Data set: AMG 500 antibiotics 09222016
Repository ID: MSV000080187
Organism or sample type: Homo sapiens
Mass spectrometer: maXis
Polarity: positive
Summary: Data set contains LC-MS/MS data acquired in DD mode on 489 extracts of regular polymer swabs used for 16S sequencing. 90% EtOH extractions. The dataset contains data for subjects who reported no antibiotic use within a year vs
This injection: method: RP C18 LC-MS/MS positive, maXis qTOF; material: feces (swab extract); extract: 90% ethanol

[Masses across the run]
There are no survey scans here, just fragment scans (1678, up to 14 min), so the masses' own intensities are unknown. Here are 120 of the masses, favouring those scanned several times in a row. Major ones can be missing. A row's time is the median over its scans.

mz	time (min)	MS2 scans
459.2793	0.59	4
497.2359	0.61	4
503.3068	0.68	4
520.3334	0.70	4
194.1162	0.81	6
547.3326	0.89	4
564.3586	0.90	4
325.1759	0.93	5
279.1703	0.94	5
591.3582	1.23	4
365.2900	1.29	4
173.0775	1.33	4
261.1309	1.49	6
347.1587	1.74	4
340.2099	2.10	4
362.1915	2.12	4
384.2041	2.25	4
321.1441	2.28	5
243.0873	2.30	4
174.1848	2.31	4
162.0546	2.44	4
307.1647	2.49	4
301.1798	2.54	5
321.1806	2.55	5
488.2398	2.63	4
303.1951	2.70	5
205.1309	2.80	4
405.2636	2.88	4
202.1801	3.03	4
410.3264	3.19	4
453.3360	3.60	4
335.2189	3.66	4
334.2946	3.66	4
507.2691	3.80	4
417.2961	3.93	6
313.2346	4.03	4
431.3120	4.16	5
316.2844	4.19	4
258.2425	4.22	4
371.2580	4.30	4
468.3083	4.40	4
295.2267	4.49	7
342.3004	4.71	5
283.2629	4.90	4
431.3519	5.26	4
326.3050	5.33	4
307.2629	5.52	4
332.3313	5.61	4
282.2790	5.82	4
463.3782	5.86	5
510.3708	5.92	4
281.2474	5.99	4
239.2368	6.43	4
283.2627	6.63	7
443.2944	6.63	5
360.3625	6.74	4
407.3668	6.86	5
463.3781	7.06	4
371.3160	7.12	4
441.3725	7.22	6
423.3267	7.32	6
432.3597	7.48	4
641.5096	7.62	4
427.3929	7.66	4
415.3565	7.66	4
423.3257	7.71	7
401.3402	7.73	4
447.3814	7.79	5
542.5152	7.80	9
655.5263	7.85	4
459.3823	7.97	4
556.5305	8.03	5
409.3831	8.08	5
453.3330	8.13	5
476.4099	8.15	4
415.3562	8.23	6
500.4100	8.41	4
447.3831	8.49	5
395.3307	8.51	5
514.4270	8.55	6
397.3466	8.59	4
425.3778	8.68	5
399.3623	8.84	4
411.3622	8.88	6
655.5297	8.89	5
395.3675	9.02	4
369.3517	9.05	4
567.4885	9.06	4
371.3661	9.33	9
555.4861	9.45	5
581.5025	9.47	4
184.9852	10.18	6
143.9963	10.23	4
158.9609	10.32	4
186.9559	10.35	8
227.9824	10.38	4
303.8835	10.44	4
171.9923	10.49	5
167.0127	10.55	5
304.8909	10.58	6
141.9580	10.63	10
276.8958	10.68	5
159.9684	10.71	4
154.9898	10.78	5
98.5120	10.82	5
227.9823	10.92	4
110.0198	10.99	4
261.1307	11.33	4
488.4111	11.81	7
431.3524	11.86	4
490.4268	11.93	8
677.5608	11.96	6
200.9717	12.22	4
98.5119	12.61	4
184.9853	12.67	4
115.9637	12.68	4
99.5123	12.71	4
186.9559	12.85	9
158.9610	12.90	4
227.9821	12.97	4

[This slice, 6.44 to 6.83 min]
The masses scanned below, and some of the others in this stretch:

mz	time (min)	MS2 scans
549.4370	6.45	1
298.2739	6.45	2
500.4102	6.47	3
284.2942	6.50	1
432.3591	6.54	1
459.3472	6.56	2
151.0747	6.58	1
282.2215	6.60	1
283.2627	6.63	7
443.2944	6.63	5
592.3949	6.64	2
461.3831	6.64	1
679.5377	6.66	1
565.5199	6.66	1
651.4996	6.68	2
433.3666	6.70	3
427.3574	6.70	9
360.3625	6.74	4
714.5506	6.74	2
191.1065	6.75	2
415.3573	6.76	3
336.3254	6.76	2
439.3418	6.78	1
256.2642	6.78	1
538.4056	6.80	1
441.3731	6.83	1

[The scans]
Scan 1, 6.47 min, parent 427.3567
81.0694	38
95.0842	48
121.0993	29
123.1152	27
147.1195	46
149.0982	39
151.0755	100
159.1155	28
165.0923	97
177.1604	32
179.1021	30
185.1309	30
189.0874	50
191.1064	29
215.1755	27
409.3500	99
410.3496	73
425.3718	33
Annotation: Composition C29H47O2+; not identified further. Much of the strong signal is not assigned to this ion.

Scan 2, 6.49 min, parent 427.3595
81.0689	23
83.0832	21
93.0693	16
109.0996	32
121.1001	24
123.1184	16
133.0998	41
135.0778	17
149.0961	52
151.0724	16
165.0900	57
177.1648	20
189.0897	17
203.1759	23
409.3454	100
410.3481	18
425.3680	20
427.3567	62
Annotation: Small ions: 149.0961 C10H13O+, 121.1001 C9H13+, 93.0693 C7H9+, 81.0689 C6H9+.

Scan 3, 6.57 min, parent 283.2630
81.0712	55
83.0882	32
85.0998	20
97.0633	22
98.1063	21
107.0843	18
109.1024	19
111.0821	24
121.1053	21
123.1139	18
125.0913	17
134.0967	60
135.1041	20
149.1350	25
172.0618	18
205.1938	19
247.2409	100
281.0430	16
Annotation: Composition C18H35O2+; not identified further.

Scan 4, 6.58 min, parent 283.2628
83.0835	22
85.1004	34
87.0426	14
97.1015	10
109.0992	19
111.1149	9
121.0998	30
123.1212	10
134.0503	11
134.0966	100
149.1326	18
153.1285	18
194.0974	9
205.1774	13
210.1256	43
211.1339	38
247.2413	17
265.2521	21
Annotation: Composition C18H35O2+; not identified further.

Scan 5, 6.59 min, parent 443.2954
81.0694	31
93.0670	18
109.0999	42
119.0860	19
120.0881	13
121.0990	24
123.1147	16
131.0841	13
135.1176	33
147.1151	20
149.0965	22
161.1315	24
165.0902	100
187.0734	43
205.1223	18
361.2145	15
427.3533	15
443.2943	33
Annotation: Ion formula probably C31H39O2+. A better scan would help confirm this.
Structure candidates, most likely first:
  CC(=CCCC(C)=CCC1=C(C)C(=O)c2ccccc2C1=O)CCC=C(C)CCC1OC1(C)C as [M+H-H2O]+ 7%
  omega-hydroxymenaquinone-4, CC(=CCCC(C)=CCCC(C)=CCCC(C)=CCC1=C(C)C(=O)c2ccccc2C1=O)CO as [M+H-H2O]+ 7%
  CC(C)=CCCC(C)=CCCC(C)=CC=CC(C)=CCC1=C(C)C(=O)c2ccccc2C1=O as [M+H]+ (in silico) 5%
  none of these 81%
Fragment ions:
  m/z 81.0694 C6H9+
  m/z 109.0999 C8H13+
  m/z 119.0860 C9H11+
  m/z 131.0841 C10H11+
  m/z 149.0965 C10H13O+
  m/z 161.1315 C12H17+
  m/z 165.0902 C10H13O2+
  m/z 205.1223 C13H17O2+
  m/z 361.2145 C25H29O2+ (C6H10 lost)
  m/z 443.2943 C31H39O2+ precursor

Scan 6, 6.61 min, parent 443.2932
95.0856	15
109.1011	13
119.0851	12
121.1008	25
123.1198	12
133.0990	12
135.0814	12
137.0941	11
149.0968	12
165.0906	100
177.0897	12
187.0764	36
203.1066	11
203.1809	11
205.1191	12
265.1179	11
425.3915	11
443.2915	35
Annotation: Ion formula probably C31H39O2+. A better scan would help confirm this.
Structure candidates, most likely first:
  CC(=CCCC(C)=CCC1=C(C)C(=O)c2ccccc2C1=O)CCC=C(C)CCC1OC1(C)C as [M+H-H2O]+ 7%
  omega-hydroxymenaquinone-4, CC(=CCCC(C)=CCCC(C)=CCCC(C)=CCC1=C(C)C(=O)c2ccccc2C1=O)CO as [M+H-H2O]+ 7%
  CC(C)=CCCC(C)=CCCC(C)=CC=CC(C)=CCC1=C(C)C(=O)c2ccccc2C1=O as [M+H]+ (in silico) 5%
  none of these 81%
Fragment ions:
  m/z 95.0856 C7H11+
  m/z 109.1011 C8H13+
  m/z 119.0851 C9H11+
  m/z 121.1008 C9H13+
  m/z 165.0906 C10H13O2+
  m/z 177.0897 C11H13O2+
  m/z 203.1066 C13H15O2+
  m/z 443.2915 C31H39O2+ precursor

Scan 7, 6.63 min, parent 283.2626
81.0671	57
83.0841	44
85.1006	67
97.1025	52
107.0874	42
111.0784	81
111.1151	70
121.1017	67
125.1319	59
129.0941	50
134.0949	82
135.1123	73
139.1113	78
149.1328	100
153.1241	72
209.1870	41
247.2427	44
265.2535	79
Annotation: Composition C18H35O2+; not identified further.

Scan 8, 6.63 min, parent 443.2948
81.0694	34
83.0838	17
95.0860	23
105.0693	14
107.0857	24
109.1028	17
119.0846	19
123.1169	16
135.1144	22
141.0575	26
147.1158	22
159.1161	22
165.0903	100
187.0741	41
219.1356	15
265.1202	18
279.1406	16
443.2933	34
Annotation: Ion formula probably C31H39O2+.
Structure candidates, most likely first:
  CC(=CCCC(C)=CCC1=C(C)C(=O)c2ccccc2C1=O)CCC=C(C)CCC1OC1(C)C as [M+H-H2O]+ 8%
  omega-hydroxymenaquinone-4, CC(=CCCC(C)=CCCC(C)=CCCC(C)=CCC1=C(C)C(=O)c2ccccc2C1=O)CO as [M+H-H2O]+ 8%
  CC(C)=CCCC(C)=CCCC(C)=CC=CC(C)=CCC1=C(C)C(=O)c2ccccc2C1=O as [M+H]+ (in silico) 6%
  none of these 78%
Fragment ions:
  m/z 81.0694 C6H9+
  m/z 95.0860 C7H11+
  m/z 105.0693 C8H9+
  m/z 107.0857 C8H11+
  m/z 119.0846 C9H11+
  m/z 123.1169 C9H15+
  m/z 147.1158 C11H15+
  m/z 159.1161 C12H15+
  m/z 165.0903 C10H13O2+
  m/z 187.0741 C12H11O2+
  m/z 265.1202 C18H17O2+ (C13H22 lost)
  m/z 443.2933 C31H39O2+ precursor

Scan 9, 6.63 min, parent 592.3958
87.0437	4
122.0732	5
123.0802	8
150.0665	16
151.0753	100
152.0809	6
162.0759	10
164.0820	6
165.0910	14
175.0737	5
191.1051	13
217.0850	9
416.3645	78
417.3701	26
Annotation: Precursor loses C6H8O6 to 416.3645. Small ions: 165.0910 C10H13O2+, 151.0753 C9H11O2+, 123.0802 C8H11O+. Tentative formulas, best first: C32H54N3O7+ 0.18.

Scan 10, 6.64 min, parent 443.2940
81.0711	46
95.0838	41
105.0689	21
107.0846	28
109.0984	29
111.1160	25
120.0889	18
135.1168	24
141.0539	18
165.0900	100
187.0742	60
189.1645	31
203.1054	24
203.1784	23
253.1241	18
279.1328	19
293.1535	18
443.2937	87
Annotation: Ion formula probably C31H39O2+. A better scan would help confirm this.

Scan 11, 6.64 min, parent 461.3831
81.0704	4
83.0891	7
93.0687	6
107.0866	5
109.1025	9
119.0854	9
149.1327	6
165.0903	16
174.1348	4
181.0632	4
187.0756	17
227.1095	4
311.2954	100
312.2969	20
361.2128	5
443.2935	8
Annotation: C26H53O6+; most likely C26H52O6 as [M+H]+. No structure assigned.

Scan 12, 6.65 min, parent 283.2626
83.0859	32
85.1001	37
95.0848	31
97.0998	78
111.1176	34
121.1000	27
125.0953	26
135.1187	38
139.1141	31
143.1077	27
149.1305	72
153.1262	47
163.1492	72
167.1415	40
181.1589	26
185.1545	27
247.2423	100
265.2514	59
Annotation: Composition C18H35O2+; not identified further. A better scan would help confirm this.

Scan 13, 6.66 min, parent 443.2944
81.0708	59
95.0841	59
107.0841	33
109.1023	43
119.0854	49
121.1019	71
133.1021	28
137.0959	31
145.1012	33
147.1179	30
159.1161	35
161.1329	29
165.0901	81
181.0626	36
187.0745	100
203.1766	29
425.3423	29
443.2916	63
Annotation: Ion formula probably C31H39O2+. A better scan would help confirm this.

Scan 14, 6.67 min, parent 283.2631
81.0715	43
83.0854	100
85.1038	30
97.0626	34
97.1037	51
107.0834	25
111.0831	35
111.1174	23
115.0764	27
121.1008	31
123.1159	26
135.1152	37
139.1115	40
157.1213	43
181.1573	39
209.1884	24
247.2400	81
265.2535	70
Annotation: Composition C18H35O2+; not identified further.

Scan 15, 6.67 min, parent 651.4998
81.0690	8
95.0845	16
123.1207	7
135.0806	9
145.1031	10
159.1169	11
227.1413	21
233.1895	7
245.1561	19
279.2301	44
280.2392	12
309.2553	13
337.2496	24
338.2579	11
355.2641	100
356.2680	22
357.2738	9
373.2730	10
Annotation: Ion formula probably C42H67O5+.

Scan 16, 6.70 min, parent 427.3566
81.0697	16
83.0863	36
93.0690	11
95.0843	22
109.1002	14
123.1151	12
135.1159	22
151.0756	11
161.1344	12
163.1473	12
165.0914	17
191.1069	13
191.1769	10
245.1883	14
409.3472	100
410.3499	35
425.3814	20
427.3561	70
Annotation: C29H47O2+; most likely C29H46O2 as [M+H]+. No structure assigned.

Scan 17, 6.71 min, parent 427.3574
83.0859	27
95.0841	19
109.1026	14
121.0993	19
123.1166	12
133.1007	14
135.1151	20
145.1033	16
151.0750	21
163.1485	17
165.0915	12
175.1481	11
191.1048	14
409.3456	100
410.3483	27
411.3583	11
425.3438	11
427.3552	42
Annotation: C29H47O2+; most likely C29H46O2 as [M+H]+. No structure assigned.
Structure candidates for C29H46O2 [M+H]+, most likely first:
  CC(C)=CCCC(C)C1CCC2C3=C(CCC21C)C1(C)CCC(O)C(C)(C=O)C1CC3 31%
  CC1(C)CCC2(C)CCC3C(=CC(=O)C4C3(C)CCC3C(C)(C)C(O)CCC34C)C2C1 3%
  none of these 66%
Fragment ions:
  m/z 83.0859 C6H11+
  m/z 123.1166 C9H15+
  m/z 133.1007 C10H13+
  m/z 151.0750 C9H11O2+
  m/z 163.1485 C12H19+
  m/z 175.1481 C13H19+
  m/z 409.3456 C29H45O+ (H2O lost)
  m/z 427.3552 C29H47O2+ precursor

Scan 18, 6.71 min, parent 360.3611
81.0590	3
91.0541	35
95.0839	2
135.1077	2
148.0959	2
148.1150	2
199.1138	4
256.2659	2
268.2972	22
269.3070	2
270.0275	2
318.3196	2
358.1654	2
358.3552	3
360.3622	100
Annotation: [M]+ of C25H46N; probably Cetalkonium, CCCCCCCCCCCCCCCC[N+](C)(C)Cc1ccccc1 or a near isomer.
Structure candidates for C25H46N [M]+, most likely first:
  Cetalkonium, CCCCCCCCCCCCCCCC[N+](C)(C)Cc1ccccc1 47%
  benzyl-ethyl-methyl-pentadecylazanium, CCCCCCCCCCCCCCC[N+](C)(CC)Cc1ccccc1 6%
  none of these 47%
Fragment ions:
  m/z 91.0541 C7H7+
  m/z 360.3622 C25H46N+ precursor

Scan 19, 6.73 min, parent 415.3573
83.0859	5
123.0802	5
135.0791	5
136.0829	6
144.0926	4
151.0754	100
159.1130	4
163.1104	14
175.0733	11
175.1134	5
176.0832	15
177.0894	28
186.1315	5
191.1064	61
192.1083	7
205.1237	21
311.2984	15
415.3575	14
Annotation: Ion formula probably C28H47O2+. A better scan would help confirm this.
Structure candidates for C28H46O2 [M+H]+, most likely first:
  dehydro-gamma-tocopherol, Cc1c(O)cc2c(c1C)OC(C)(CCCC(C)CCCC(C)CCCC(C)C)C=C2 6%
  CC(=CCCC(C)CCCC1(C)CCc2cc(O)c(C)c(C)c2O1)CCCC(C)C 5%
  CC(C)=CCCC(C)CCCC(C)CCCC1(C)CCc2cc(O)c(C)c(C)c2O1 5%
  CC(=CCCC1(C)CCc2cc(O)c(C)c(C)c2O1)CCCC(C)CCCC(C)C 4%
  CC(=CCCC(C)CCCC1(C)CCc2c(C)c(O)cc(C)c2O1)CCCC(C)C 3%
  none of these 77%
Fragment ions:
  m/z 83.0859 C6H11+
  m/z 123.0802 C8H11O+
  m/z 135.0791 C9H11O+
  m/z 151.0754 C9H11O2+
  m/z 163.1104 C11H15O+
  m/z 176.0832 C11H12O2+•
  m/z 177.0894 C11H13O2+
  m/z 191.1064 C12H15O2+
  m/z 415.3575 C28H47O2+ precursor

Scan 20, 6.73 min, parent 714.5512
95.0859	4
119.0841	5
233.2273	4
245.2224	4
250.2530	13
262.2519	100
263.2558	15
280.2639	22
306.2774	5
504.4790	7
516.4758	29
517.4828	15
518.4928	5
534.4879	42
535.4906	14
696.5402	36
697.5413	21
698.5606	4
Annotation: Tentatively the lipid HexCer 34:2;O3 (C40H75NO9, [M+H]+).
Fragment ions:
  m/z 95.0859 C7H11+
  m/z 250.2530 C17H32N+
  m/z 262.2519 C18H32N+
  m/z 306.2774 C20H36NO+
  m/z 516.4758 C34H62NO2+ (C6H14O7 lost)
  m/z 518.4928 C34H64NO2+ (C6H12O7 lost)
  m/z 534.4879 C34H64NO3+ (C6H12O6 lost)
  m/z 696.5402 C40H74NO8+ (H2O lost)

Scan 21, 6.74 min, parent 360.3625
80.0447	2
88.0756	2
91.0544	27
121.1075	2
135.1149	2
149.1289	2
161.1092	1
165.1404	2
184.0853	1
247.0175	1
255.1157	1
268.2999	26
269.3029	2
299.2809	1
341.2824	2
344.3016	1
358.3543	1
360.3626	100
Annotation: Tentatively Cetalkonium, CCCCCCCCCCCCCCCC[N+](C)(C)Cc1ccccc1 or a related isomer (C25H46N, [M]+). Class: Benzene and substituted derivatives.
Fragment ions:
  m/z 91.0544 C7H7+
  m/z 268.2999 C18H38N+ (C7H8 lost)
  m/z 360.3626 C25H46N+ precursor

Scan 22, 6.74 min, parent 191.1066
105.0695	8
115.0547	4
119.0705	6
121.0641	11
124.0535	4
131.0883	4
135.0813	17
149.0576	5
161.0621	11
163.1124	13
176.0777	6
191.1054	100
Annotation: C12H15O2+; most likely C12H14O2 as [M+H]+. No structure assigned.

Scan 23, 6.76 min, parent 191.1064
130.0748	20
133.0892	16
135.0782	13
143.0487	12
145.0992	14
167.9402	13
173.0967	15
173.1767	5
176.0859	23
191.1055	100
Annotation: C12H15O2+; most likely C12H14O2 as [M+H]+. No structure assigned.

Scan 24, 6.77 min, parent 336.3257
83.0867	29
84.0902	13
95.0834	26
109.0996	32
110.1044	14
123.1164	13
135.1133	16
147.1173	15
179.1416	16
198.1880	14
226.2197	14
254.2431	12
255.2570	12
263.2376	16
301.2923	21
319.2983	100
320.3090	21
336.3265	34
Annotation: Composition C22H42NO+; not identified further.

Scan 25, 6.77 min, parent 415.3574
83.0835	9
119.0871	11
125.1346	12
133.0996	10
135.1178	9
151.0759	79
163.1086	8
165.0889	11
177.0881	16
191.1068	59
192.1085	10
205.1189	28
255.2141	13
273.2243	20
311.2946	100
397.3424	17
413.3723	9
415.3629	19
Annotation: Ion formula probably C28H47O2+.

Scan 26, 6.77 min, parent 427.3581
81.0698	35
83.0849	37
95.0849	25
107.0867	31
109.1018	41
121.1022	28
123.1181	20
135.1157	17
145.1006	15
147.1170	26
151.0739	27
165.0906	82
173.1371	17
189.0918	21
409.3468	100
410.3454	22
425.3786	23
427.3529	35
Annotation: Ion formula probably C29H47O2+.
Fragment ions:
  m/z 81.0698 C6H9+
  m/z 83.0849 C6H11+
  m/z 95.0849 C7H11+
  m/z 135.1157 C10H15+
  m/z 145.1006 C11H13+
  m/z 147.1170 C11H15+
  m/z 151.0739 C9H11O2+
  m/z 165.0906 C10H13O2+
  m/z 409.3468 C29H45O+ (H2O lost)
  m/z 427.3529 C29H47O2+ precursor

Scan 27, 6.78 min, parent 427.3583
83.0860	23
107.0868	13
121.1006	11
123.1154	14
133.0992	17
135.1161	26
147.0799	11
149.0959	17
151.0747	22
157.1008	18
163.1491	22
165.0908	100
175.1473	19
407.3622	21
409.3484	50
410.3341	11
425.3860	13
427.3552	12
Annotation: C29H47O2+; most likely C29H46O2 as [M+H]+. No structure assigned. A better scan would help confirm this.
Structure candidates for C29H46O2 [M+H]+, most likely first:
  CC(C)=CCCC(C)C1CCC2C3=C(CCC21C)C1(C)CCC(O)C(C)(C=O)C1CC3 25%
  CC1(C)CCC2(C)CCC3C(=CC(=O)C4C3(C)CCC3C(C)(C)C(O)CCC34C)C2C1 3%
  none of these 72%
Fragment ions:
  m/z 83.0860 C6H11+
  m/z 121.1006 C9H13+
  m/z 123.1154 C9H15+
  m/z 135.1161 C10H15+
  m/z 147.0799 C10H11O+
  m/z 149.0959 C10H13O+
  m/z 151.0747 C9H11O2+
  m/z 157.1008 C12H13+
  m/z 165.0908 C10H13O2+
  m/z 175.1473 C13H19+
  m/z 427.3552 C29H47O2+ precursor

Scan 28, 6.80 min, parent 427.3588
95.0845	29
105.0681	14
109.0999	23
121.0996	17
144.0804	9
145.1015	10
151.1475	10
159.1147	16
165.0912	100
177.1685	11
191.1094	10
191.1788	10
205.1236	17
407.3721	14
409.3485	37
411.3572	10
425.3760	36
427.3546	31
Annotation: Ion formula probably C29H47O2+. A better scan would help confirm this.

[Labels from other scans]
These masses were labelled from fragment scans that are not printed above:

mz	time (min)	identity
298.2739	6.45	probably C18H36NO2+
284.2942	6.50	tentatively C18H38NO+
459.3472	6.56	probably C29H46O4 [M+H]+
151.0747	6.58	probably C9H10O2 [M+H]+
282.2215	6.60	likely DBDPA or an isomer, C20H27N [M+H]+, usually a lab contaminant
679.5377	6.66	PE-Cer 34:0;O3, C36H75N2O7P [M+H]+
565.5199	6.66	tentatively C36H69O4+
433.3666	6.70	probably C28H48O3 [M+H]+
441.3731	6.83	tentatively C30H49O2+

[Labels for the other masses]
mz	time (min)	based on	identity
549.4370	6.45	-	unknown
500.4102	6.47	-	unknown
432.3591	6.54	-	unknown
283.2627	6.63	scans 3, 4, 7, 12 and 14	probably C18H35O2+
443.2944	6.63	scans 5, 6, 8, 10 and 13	tentatively C31H39O2+
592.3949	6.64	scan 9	unknown
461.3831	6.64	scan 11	probably C26H52O6 [M+H]+
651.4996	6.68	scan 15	tentatively C42H67O5+
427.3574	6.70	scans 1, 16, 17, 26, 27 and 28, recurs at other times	probably C29H46O2 [M+H]+ (perhaps background, or a peak's tail)
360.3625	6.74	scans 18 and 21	likely Cetalkonium or an isomer, C25H46N [M]+, usually a lab contaminant
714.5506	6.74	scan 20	tentatively HexCer 34:2;O3, C40H75NO9 [M+H]+
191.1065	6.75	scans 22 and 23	probably C12H14O2 [M+H]+
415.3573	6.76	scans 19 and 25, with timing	probably [M+H-H2O]+ of the molecule that gives 433.3666 (C28H48O3)
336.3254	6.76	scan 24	probably C22H42NO+
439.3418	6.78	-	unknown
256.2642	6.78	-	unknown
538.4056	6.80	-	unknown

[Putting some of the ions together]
- At 6.70 min, 2 masses probably come from one molecule, C28H48O3: 433.3666 [M+H]+ and 415.3573 [M+H-H2O]+.